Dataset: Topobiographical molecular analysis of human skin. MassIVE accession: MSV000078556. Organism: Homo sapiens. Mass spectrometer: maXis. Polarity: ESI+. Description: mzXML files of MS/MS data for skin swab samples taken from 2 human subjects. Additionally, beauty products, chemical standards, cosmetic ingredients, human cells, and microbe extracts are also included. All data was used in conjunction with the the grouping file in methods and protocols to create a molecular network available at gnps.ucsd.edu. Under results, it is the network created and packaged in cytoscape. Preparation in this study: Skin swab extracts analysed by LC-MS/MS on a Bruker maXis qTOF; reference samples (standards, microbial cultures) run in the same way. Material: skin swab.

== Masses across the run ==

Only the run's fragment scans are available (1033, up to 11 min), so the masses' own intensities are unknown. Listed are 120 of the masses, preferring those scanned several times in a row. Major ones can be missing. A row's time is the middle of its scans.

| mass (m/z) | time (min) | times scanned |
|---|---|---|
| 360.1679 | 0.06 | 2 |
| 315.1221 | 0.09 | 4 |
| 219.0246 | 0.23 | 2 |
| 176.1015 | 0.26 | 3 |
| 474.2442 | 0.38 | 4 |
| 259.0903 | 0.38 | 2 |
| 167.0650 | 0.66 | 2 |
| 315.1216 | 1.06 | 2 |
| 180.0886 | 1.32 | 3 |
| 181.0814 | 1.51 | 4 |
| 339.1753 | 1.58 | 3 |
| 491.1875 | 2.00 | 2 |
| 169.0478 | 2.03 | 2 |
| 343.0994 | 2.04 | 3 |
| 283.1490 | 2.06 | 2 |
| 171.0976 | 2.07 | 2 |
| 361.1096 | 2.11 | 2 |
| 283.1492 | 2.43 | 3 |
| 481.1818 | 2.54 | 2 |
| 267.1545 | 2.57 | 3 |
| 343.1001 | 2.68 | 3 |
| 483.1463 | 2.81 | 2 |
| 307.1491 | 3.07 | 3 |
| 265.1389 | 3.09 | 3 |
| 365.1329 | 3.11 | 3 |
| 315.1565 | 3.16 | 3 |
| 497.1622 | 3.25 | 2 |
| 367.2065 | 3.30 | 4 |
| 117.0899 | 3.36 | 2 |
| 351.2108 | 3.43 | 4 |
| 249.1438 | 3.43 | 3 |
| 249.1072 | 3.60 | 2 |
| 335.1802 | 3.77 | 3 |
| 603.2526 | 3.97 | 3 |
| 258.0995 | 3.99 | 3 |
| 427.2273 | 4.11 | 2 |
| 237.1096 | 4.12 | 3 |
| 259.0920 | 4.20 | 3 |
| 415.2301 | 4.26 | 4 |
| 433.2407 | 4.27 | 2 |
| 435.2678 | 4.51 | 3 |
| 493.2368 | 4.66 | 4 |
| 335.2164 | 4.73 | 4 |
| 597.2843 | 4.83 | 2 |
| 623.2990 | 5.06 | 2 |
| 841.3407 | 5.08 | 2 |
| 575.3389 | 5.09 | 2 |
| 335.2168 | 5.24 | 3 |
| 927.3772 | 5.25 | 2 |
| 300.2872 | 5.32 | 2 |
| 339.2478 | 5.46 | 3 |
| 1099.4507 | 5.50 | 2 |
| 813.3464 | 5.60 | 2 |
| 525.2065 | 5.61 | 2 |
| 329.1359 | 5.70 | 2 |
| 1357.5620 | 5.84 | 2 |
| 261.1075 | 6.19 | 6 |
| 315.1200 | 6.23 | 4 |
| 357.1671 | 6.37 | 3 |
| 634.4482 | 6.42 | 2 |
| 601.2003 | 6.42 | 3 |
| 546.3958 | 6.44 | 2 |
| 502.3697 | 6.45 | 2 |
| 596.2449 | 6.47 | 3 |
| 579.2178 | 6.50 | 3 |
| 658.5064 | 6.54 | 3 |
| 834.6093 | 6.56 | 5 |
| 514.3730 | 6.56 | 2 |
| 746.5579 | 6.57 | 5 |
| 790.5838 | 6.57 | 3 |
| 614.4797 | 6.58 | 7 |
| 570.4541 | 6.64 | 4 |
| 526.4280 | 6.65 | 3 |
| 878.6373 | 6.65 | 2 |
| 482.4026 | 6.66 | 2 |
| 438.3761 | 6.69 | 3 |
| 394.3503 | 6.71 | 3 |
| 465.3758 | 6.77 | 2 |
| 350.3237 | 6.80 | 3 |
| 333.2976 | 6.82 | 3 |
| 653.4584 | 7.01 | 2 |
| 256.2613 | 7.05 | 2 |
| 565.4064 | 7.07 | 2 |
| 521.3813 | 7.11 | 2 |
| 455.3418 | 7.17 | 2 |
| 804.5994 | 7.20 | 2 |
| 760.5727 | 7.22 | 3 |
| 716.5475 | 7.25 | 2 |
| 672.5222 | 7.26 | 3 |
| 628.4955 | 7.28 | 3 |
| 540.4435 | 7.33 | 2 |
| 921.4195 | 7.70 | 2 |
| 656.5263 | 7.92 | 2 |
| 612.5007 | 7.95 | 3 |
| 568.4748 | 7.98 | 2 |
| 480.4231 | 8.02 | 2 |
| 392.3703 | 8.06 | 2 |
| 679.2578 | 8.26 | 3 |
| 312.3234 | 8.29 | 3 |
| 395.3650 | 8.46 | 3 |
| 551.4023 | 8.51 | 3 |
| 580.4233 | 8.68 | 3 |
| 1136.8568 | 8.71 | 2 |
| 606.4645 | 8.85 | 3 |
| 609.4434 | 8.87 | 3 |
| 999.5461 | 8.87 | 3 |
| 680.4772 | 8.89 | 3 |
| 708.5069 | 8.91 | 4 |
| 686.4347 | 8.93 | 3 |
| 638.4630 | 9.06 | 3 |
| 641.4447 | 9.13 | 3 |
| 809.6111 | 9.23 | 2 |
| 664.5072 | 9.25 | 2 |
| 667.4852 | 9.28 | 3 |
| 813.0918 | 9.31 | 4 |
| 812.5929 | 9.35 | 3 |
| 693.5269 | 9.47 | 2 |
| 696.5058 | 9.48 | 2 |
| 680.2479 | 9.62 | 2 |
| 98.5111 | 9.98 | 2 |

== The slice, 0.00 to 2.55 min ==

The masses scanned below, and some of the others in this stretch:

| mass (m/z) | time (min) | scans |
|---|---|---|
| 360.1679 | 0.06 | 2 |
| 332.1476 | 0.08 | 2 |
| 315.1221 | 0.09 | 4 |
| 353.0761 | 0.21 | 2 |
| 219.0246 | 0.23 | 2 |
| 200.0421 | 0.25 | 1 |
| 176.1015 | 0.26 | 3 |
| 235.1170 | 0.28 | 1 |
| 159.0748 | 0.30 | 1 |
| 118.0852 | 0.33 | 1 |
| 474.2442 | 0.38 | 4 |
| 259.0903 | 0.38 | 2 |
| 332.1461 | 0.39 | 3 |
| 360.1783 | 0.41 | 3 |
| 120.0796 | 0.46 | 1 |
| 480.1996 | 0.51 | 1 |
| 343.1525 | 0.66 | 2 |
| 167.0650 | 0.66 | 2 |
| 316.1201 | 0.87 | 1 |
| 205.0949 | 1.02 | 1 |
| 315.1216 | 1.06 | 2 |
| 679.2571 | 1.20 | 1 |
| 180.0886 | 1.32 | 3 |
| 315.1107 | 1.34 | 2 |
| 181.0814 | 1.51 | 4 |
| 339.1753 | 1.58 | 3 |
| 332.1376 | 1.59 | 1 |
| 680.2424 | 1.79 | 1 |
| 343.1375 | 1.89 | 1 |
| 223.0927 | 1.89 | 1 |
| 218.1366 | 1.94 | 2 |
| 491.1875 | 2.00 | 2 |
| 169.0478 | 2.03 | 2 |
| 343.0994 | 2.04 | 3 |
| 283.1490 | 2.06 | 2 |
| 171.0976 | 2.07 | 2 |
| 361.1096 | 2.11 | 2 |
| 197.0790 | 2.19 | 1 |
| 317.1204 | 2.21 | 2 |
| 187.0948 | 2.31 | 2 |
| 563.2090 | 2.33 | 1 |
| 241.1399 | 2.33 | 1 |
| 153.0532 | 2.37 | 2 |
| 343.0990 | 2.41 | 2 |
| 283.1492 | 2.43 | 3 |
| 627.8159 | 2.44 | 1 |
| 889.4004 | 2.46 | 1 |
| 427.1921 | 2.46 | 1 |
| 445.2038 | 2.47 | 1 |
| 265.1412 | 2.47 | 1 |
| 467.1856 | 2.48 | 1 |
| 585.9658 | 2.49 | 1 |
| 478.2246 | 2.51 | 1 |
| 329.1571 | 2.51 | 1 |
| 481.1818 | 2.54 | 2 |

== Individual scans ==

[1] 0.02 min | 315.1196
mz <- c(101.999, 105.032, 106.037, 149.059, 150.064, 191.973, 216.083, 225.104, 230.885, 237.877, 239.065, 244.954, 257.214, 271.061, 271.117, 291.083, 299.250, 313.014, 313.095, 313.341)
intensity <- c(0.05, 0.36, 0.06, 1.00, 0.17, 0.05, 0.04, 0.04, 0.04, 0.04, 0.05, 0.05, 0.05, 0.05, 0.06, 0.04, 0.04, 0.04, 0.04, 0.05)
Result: Likely Diethylene glycol dibenzoate, O=C(OCCOCCOC(=O)c1ccccc1)c1ccccc1 (C18H18O5, [M+H]+). A better scan would help confirm this.
Possible structures for C18H18O5 [M+H]+ (probability): Diethylene glycol dibenzoate, O=C(OCCOCCOC(=O)c1ccccc1)c1ccccc1, p=0.77; not listed, p=0.23
Assigned peaks: 105.032: C7H5O+ benzoyl; 149.059: C9H9O2+ (piece *CCOC(=O)c1ccccc1); 271.061: C15H11O5+ (C3H8 lost)

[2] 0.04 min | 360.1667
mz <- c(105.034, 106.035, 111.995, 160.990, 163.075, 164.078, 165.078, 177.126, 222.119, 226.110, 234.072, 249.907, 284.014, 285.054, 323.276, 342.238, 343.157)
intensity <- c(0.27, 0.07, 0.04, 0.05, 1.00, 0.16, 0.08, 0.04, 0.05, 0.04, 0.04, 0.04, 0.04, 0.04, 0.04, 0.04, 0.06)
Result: Likely formula C16H22O8 ([M+NH4]+, ion C16H26NO8+). A better scan would help confirm this.
Assigned peaks: 105.034: C7H5O+; 163.075: C10H11O2+

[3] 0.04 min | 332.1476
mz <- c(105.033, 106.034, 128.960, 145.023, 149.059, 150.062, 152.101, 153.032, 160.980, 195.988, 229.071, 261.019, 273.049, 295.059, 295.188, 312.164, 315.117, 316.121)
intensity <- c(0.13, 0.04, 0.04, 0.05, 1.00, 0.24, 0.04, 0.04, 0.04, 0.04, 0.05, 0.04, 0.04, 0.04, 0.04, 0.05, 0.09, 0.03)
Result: Tentatively Diethylene glycol dibenzoate, O=C(OCCOCCOC(=O)c1ccccc1)c1ccccc1 or a related isomer (C18H18O5, [M+NH4]+).
Possible structures for C18H18O5 [M+NH4]+ (probability): Diethylene glycol dibenzoate, O=C(OCCOCCOC(=O)c1ccccc1)c1ccccc1, p=0.45; not listed, p=0.55
Assigned peaks: 105.033: C7H5O+; 149.059: C9H9O2+

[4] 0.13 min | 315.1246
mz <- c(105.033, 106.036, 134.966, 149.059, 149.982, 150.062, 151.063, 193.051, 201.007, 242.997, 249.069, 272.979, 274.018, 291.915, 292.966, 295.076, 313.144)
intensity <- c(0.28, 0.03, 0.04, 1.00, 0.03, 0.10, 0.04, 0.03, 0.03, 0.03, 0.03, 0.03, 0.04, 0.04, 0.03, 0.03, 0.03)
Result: Likely Diethylene glycol dibenzoate, O=C(OCCOCCOC(=O)c1ccccc1)c1ccccc1 (C18H18O5, [M+H]+). A better scan would help confirm this.
Possible structures for C18H18O5 [M+H]+ (probability): Diethylene glycol dibenzoate, O=C(OCCOCCOC(=O)c1ccccc1)c1ccccc1, p=0.83; not listed, p=0.17
Assigned peaks: 105.033: C7H5O+ benzoyl; 149.059: C9H9O2+ (piece *CCOC(=O)c1ccccc1)

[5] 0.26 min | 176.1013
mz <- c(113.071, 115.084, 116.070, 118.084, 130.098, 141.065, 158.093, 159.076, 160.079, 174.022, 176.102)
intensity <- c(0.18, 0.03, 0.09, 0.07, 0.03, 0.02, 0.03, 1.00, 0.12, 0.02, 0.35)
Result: Likely Citrulline, NC(=O)NCCCC(N)C(=O)O (C6H13N3O3, [M+H]+). Likely class: Carboxylic acids and derivatives.
Possible structures for C6H13N3O3 [M+H]+ (probability): Citrulline, NC(=O)NCCCC(N)C(=O)O, p=0.88; not listed, p=0.12
Assigned peaks: 113.071: C5H9N2O+ (CH5NO2 lost); 116.070: C5H10NO2+ (piece *CCCC(N)C(=O)O); 118.084: C5H12NO2+ (piece *CCCC(N)C(=O)O); 159.076: C6H11N2O3+ (NH3 lost); 176.102: C6H14N3O3+ precursor

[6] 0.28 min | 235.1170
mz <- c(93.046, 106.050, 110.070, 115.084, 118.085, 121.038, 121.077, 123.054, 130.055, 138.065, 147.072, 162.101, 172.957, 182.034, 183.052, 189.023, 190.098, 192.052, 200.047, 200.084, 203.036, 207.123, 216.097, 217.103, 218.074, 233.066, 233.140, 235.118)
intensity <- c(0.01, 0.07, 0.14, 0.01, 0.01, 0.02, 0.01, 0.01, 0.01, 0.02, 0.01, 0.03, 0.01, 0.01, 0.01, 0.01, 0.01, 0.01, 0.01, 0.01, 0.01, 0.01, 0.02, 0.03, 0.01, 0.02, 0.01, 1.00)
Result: Tentatively Cyclo(his-pro), O=C1C(Cc2cnc[nH]2)N=C(O)C2CCCN12 (C11H14N4O2, [M+H]+).
Possible structures for C11H14N4O2 [M+H]+ (probability): Cyclo(his-pro), O=C1C(Cc2cnc[nH]2)N=C(O)C2CCCN12, p=0.57; not listed, p=0.43
Assigned peaks: 93.046: C5H5N2+; 110.070: C5H8N3+; 118.085: C5H12NO2+; 121.038: C6H5N2O+; 123.054: C6H7N2O+; 138.065: C6H8N3O+ (C5H7NO lost); 162.101: C9H12N3+ (C2H3NO2 lost); 190.098: C10H12N3O+ (CH3NO lost); 207.123: C10H15N4O+ (CO lost); 235.118: C11H15N4O2+ precursor

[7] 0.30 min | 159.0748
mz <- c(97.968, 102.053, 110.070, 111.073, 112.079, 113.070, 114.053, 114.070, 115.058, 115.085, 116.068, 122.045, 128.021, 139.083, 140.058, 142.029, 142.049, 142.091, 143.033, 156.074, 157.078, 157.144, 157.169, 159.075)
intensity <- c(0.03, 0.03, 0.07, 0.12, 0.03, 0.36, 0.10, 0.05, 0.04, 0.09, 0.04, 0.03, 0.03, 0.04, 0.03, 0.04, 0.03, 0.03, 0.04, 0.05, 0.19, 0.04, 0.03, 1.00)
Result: Comes out with scan 5, and together they fit one molecule, C6H13N3O3, as [M+H]+ there and [M+H-NH3]+ here. That would make the ion C6H11N2O3+.

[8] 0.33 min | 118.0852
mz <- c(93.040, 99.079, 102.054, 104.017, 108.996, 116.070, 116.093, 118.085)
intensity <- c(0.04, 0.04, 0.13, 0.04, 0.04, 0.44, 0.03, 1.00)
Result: Ion formula C5H12NO2+; adduct and structure open.

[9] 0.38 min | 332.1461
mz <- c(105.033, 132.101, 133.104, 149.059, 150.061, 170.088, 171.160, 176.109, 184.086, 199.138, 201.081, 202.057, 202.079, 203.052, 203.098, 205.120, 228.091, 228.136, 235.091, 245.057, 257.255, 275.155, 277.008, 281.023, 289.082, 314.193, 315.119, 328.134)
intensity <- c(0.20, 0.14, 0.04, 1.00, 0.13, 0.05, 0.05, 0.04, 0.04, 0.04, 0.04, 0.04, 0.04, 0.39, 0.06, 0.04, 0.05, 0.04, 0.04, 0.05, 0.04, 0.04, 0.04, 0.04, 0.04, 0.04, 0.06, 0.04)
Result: Best ion formula, uncertain: C18H22NO5+. A better scan would help confirm this.
Assigned peaks: 105.033: C7H5O+; 132.101: C6H14NO2+; 149.059: C9H9O2+; 228.136: C15H18NO+; 315.119: C18H19O5+ (NH3 lost)

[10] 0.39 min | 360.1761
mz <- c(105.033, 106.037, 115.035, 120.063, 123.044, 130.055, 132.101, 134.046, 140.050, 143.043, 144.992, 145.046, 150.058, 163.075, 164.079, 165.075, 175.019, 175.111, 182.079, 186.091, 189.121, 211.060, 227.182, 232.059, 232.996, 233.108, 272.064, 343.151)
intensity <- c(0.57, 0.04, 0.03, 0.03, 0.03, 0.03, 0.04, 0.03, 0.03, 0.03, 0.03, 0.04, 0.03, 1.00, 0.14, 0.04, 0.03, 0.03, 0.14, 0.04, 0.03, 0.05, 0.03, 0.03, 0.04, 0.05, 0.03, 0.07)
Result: Tentatively Di(propylene glycol) dibenzoate, CC(COCC(C)OC(=O)c1ccccc1)OC(=O)c1ccccc1 or a related isomer (C20H22O5, [M+NH4]+). A better scan would help confirm this.
Possible structures for C20H22O5 [M+NH4]+ (probability): Di(propylene glycol) dibenzoate, CC(COCC(C)OC(=O)c1ccccc1)OC(=O)c1ccccc1, p=0.23; 2-(2-benzoyloxypropoxy)propyl benzoate, CC(COC(=O)c1ccccc1)OCC(C)OC(=O)c1ccccc1, p=0.08; 2-(1-benzoyloxypropan-2-yloxy)propyl benzoate, CC(COC(=O)c1ccccc1)OC(C)COC(=O)c1ccccc1, p=0.07; 3-(3-benzoyloxypropoxy)propyl benzoate, O=C(OCCCOCCCOC(=O)c1ccccc1)c1ccccc1, p=0.06; not listed, p=0.56
Assigned peaks: 105.033: C7H5O+; 163.075: C10H11O2+; 165.075: C6H13O5+; 182.079: C9H12NO3+; 186.091: C12H12NO+; 211.060: C10H11O5+; 343.151: C20H23O5+ (NH3 lost)

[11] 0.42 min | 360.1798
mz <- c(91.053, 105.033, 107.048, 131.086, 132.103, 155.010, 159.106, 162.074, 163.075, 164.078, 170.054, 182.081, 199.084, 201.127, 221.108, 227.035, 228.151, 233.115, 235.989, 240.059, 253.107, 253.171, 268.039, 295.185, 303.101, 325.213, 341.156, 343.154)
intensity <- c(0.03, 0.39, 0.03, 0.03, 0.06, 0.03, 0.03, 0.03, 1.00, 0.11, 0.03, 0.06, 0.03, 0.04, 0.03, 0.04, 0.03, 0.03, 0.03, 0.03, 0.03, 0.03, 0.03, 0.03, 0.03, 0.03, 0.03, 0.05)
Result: [M+NH4]+ of C20H22O5; probably Di(propylene glycol) dibenzoate, CC(COCC(C)OC(=O)c1ccccc1)OC(=O)c1ccccc1 or a near isomer. Likely class: Benzene and substituted derivatives.
Possible structures for C20H22O5 [M+NH4]+ (probability): Di(propylene glycol) dibenzoate, CC(COCC(C)OC(=O)c1ccccc1)OC(=O)c1ccccc1, p=0.29; 2-(2-benzoyloxypropoxy)propyl benzoate, CC(COC(=O)c1ccccc1)OCC(C)OC(=O)c1ccccc1, p=0.14; 2-(1-benzoyloxypropan-2-yloxy)propyl benzoate, CC(COC(=O)c1ccccc1)OC(C)COC(=O)c1ccccc1, p=0.06; 3-(3-benzoyloxypropoxy)propyl benzoate, O=C(OCCCOCCCOC(=O)c1ccccc1)c1ccccc1, p=0.04; not listed, p=0.47
Assigned peaks: 105.033: C7H5O+; 163.075: C10H11O2+; 182.081: C9H12NO3+; 343.154: C20H23O5+ (NH3 lost)

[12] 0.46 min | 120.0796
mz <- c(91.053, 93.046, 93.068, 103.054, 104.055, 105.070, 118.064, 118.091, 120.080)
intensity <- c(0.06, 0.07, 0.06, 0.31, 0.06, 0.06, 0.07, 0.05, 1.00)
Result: Best ion formula, uncertain: C8H10N+. A better scan would help confirm this.
Assigned peaks: 91.053: C7H7+ (CH3N lost); 93.068: C7H9+ (HCN lost); 103.054: C8H7+ (NH3 lost); 120.080: C8H10N+ precursor

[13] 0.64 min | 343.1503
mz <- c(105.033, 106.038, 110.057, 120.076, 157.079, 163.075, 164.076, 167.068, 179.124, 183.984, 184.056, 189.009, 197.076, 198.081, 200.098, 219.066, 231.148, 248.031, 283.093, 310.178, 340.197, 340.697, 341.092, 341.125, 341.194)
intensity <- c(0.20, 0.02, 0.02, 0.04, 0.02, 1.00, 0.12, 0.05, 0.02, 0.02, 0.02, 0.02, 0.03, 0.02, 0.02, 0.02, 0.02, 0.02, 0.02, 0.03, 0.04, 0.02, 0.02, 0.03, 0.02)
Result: Tentatively Di(propylene glycol) dibenzoate, CC(COCC(C)OC(=O)c1ccccc1)OC(=O)c1ccccc1 or a related isomer (C20H22O5, [M+H]+). A better scan would help confirm this.
Possible structures for C20H22O5 [M+H]+ (probability): Di(propylene glycol) dibenzoate, CC(COCC(C)OC(=O)c1ccccc1)OC(=O)c1ccccc1, p=0.35; 3-(3-benzoyloxypropoxy)propyl benzoate, O=C(OCCCOCCCOC(=O)c1ccccc1)c1ccccc1, p=0.07; 2-(2-benzoyloxypropoxy)propyl benzoate, CC(COC(=O)c1ccccc1)OCC(C)OC(=O)c1ccccc1, p=0.07; not listed, p=0.51
Assigned peaks: 105.033: C7H5O+; 163.075: C10H11O2+; 167.068: C9H11O3+

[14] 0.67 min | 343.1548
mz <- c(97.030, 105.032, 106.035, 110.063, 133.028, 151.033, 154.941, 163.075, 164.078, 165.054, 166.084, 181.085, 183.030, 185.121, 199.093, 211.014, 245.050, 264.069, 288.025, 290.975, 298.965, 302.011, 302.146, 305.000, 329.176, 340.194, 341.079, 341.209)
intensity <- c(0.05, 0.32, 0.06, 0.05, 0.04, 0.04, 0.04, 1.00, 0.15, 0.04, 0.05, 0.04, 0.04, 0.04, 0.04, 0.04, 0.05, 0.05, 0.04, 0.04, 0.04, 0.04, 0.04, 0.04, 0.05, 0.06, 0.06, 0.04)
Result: Tentatively Di(propylene glycol) dibenzoate, CC(COCC(C)OC(=O)c1ccccc1)OC(=O)c1ccccc1 or a related isomer (C20H22O5, [M+H]+). A better scan would help confirm this.
Possible structures for C20H22O5 [M+H]+ (probability): Di(propylene glycol) dibenzoate, CC(COCC(C)OC(=O)c1ccccc1)OC(=O)c1ccccc1, p=0.35; 3-(3-benzoyloxypropoxy)propyl benzoate, O=C(OCCCOCCCOC(=O)c1ccccc1)c1ccccc1, p=0.07; 2-(2-benzoyloxypropoxy)propyl benzoate, CC(COC(=O)c1ccccc1)OCC(C)OC(=O)c1ccccc1, p=0.07; not listed, p=0.51
Assigned peaks: 105.032: C7H5O+; 133.028: C8H5O2+; 163.075: C10H11O2+; 181.085: C10H13O3+

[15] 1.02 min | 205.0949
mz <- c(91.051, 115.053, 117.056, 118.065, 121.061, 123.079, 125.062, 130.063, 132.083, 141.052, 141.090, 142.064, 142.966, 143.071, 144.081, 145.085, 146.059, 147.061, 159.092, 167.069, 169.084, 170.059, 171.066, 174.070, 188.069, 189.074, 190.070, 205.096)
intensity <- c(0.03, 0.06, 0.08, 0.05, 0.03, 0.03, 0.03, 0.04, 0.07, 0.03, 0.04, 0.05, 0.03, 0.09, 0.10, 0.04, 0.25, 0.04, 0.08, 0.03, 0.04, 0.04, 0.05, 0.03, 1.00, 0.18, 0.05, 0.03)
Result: Likely Tryptophan, NC(Cc1c[nH]c2ccccc12)C(=O)O (C11H12N2O2, [M+H]+). Likely class: Indoles and derivatives.
Possible structures for C11H12N2O2 [M+H]+ (probability): Tryptophan, NC(Cc1c[nH]c2ccccc12)C(=O)O, p=0.80; not listed, p=0.20
Assigned peaks: 115.053: C9H7+ (C2H6N2O2 lost); 118.065: C8H8N+ (piece *c1c[nH]c2ccccc12); 142.064: C10H8N+ (CH5NO2 lost); 144.081: C10H10N+ (CH3NO2 lost); 146.059: C9H8NO+ (C2H5NO lost); 159.092: C10H11N2+ tryptophan immonium; 170.059: C11H8NO+ (H2O + NH3 lost); 188.069: C11H10NO2+ (NH3 lost); 205.096: C11H13N2O2+ precursor

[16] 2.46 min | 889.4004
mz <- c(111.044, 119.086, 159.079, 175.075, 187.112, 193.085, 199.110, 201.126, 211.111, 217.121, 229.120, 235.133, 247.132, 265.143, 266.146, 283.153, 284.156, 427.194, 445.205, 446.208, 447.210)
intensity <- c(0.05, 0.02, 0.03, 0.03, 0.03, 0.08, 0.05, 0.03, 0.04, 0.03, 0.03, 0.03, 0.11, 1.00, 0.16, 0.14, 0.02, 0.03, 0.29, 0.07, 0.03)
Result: Best ion formula, uncertain: C42H65O20+.
Assigned peaks: 111.044: C6H7O2+; 193.085: C11H13O3+; 199.110: C14H15O+; 211.111: C15H15O+; 247.132: C15H19O3+; 265.143: C15H21O4+; 283.153: C15H23O5+; 445.205: C21H33O10+

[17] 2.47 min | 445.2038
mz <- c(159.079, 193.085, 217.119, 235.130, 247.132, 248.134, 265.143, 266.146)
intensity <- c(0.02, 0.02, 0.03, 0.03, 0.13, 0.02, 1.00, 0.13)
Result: [M+H]+ of C21H32O10; probably dihydrophaseic acid 4-O-glucoside, CC(C=CC1(O)C2(C)COC1(C)CC(OC1OC(CO)C(O)C(O)C1O)C2)=CC(=O)O or a near isomer. Likely class: Prenol lipids.
Assigned peaks: 247.132: C15H19O3+; 265.143: C15H21O4+

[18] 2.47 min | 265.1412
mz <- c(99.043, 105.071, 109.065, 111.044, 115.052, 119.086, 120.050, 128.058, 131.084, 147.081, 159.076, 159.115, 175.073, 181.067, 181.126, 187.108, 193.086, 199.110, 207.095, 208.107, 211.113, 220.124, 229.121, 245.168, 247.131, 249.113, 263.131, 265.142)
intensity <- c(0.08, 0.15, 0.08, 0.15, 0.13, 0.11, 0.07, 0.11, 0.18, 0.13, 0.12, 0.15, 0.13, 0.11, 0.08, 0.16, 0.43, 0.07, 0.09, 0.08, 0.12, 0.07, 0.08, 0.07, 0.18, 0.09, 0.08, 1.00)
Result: Best ion formula, uncertain: C15H21O4+.
Assigned peaks: 99.043: C5H7O2+; 105.071: C8H9+; 109.065: C7H9O+; 111.044: C6H7O2+; 115.052: C9H7+; 119.086: C9H11+; 131.084: C10H11+; 147.081: C10H11O+; 159.115: C12H15+; 175.073: C11H11O2+ (C4H10O2 lost); 187.108: C13H15O+ (C2H6O3 lost); 193.086: C11H13O3+ (C4H8O lost); 199.110: C14H15O+; 211.113: C15H15O+ (3 H2O lost); 229.121: C15H17O2+ (2 H2O lost); 247.131: C15H19O3+ (H2O lost); 249.113: C14H17O4+ (CH4 lost); 265.142: C15H21O4+ precursor

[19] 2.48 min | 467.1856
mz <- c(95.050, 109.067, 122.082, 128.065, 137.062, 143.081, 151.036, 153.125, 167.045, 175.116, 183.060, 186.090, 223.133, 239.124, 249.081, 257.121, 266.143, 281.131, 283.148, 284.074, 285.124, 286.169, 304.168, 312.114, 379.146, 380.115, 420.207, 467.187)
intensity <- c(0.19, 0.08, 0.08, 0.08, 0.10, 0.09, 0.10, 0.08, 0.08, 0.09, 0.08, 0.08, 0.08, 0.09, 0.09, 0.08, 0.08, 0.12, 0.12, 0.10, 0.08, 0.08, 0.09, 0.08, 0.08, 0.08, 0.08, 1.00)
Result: Comes out with scan 17, and together they fit one molecule, C21H32O10, as [M+H]+ there and [M+Na]+ here. That would make the ion C21H32NaO10+.
Assigned peaks: 95.050: C6H7O+; 151.036: C6H8NaO3+; 167.045: C10H8NaO+; 183.060: C7H12NaO4+; 223.133: C13H19O3+; 257.121: C9H21O8+; 281.131: C13H22NaO5+; 283.148: C13H24NaO5+; 467.187: C21H32NaO10+ precursor

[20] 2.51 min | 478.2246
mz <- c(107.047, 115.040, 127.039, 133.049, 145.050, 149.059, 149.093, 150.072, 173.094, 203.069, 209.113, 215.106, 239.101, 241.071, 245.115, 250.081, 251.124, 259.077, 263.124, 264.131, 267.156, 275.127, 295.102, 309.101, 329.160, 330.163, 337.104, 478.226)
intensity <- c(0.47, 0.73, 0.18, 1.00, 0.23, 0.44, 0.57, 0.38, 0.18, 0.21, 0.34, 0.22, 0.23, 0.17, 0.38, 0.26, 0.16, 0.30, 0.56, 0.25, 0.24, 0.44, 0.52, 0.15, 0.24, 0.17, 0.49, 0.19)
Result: Best ion formula, uncertain: C21H36NO11+. A better scan would help confirm this.
Assigned peaks: 107.047: C7H7O+; 115.040: C5H7O3+; 127.039: C6H7O3+; 133.049: C5H9O4+; 145.050: C6H9O4+; 149.059: C9H9O2+; 173.094: C12H13O+; 203.069: C12H11O3+; 215.106: C14H15O2+; 245.115: C15H17O3+; 251.124: C14H19O4+; 259.077: C11H15O7+; 267.156: C15H23O4+; 295.102: C11H19O9+; 478.226: C21H36NO11+ precursor

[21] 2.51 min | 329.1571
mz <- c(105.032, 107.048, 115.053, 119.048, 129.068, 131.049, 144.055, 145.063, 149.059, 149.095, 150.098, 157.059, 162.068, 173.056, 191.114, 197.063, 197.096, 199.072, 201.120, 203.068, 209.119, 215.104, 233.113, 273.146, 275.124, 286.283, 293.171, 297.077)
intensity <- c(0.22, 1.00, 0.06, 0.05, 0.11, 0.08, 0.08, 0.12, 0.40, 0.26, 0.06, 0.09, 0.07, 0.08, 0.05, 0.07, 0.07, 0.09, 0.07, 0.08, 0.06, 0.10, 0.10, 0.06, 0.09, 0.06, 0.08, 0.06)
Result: Best ion formula, uncertain: C16H25O7+.
Possible structures for C16H24O7 [M+H]+ (probability): Rhododendrin, CC(CCc1ccc(O)cc1)OC1OC(CO)C(O)C(O)C1O, p=0.24; CC(O)CCc1ccc(OC2OC(CO)C(O)C(O)C2O)cc1, p=0.10; not listed, p=0.66
Assigned peaks: 105.032: C7H5O+; 107.048: C7H7O+; 115.053: C9H7+; 119.048: C8H7O+; 129.068: C10H9+; 131.049: C9H7O+; 145.063: C10H9O+; 149.059: C9H9O2+; 149.095: C10H13O+; 197.063: C6H13O7+; 197.096: C14H13O+; 215.104: C14H15O2+; 233.113: C14H17O3+; 275.124: C16H19O4+ (3 H2O lost)

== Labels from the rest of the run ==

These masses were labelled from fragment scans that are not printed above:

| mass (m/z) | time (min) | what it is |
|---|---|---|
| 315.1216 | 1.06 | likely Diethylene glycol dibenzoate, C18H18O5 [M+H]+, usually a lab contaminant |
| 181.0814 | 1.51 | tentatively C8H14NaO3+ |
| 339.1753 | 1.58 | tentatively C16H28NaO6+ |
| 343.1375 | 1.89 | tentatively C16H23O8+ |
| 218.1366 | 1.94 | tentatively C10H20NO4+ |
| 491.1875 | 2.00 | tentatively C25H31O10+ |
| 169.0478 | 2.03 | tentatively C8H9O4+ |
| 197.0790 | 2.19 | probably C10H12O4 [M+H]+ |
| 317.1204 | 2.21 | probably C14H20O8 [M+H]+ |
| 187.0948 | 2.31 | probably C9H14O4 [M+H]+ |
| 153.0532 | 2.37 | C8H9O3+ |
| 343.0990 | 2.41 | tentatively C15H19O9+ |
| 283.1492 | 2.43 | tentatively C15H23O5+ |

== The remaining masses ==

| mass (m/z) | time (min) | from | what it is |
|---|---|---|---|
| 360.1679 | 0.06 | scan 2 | probably C16H22O8 [M+NH4]+ |
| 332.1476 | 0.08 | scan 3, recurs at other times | tentatively Diethylene glycol dibenzoate or an isomer, C18H18O5 [M+NH4]+, usually a lab contaminant (perhaps background, or a peak's tail) |
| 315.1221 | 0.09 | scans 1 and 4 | likely Diethylene glycol dibenzoate, C18H18O5 [M+H]+, usually a lab contaminant |
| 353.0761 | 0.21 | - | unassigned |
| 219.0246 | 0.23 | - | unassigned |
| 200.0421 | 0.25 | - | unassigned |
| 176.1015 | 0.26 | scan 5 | likely Citrulline, C6H13N3O3 [M+H]+ |
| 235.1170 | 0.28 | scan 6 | tentatively Cyclo(his-pro), C11H14N4O2 [M+H]+ |
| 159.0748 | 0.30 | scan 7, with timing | probably [M+H-NH3]+ of the molecule that gives 176.1015 (likely Citrulline) |
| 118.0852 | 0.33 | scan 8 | probably C5H12NO2+ |
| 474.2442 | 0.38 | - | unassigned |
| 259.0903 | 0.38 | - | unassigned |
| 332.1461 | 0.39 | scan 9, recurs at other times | tentatively C18H22NO5+ (perhaps background, or a peak's tail) |
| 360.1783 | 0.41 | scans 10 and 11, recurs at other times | likely Di(propylene glycol) dibenzoate or an isomer, C20H22O5 [M+NH4]+, usually a lab contaminant (perhaps background, or a peak's tail) |
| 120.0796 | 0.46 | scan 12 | tentatively C8H10N+ |
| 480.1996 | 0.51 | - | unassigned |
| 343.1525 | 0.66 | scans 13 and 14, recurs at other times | tentatively Di(propylene glycol) dibenzoate or an isomer, C20H22O5 [M+H]+, usually a lab contaminant (perhaps background, or a peak's tail) |
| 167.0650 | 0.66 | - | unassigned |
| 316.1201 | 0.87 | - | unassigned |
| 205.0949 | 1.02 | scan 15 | likely Tryptophan, C11H12N2O2 [M+H]+ |
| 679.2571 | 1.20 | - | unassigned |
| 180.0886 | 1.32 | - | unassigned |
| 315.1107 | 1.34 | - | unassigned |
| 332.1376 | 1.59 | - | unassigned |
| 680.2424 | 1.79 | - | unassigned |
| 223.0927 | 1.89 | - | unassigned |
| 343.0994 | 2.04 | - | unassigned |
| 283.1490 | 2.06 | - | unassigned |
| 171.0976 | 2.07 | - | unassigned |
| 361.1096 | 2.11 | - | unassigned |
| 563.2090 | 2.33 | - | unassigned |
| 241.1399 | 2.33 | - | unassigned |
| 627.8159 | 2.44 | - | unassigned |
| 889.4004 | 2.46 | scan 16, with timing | probably [2M+H]+ of the molecule that gives 445.2038 (likely dihydrophaseic acid 4-O-glucoside or an isomer) |
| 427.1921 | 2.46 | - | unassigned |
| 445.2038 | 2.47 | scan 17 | likely dihydrophaseic acid 4-O-glucoside or an isomer, C21H32O10 [M+H]+ |
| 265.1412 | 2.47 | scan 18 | tentatively C15H21O4+ |
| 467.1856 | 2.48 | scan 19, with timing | probably [M+Na]+ of the molecule that gives 445.2038 (likely dihydrophaseic acid 4-O-glucoside or an isomer) |
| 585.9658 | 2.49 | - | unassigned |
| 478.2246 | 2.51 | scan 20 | tentatively C21H36NO11+ |
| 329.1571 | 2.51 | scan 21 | tentatively C16H25O7+ |
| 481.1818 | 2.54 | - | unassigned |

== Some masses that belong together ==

- At 0.26 min, 2 masses probably come from one molecule, likely Citrulline (C6H13N3O3): 176.1015 [M+H]+ and 159.0748 [M+H-NH3]+.
- At 2.47 min, 3 masses probably come from one molecule, likely dihydrophaseic acid 4-O-glucoside or an isomer (C21H32O10): 445.2038 [M+H]+, 467.1856 [M+Na]+ and 889.4004 [2M+H]+.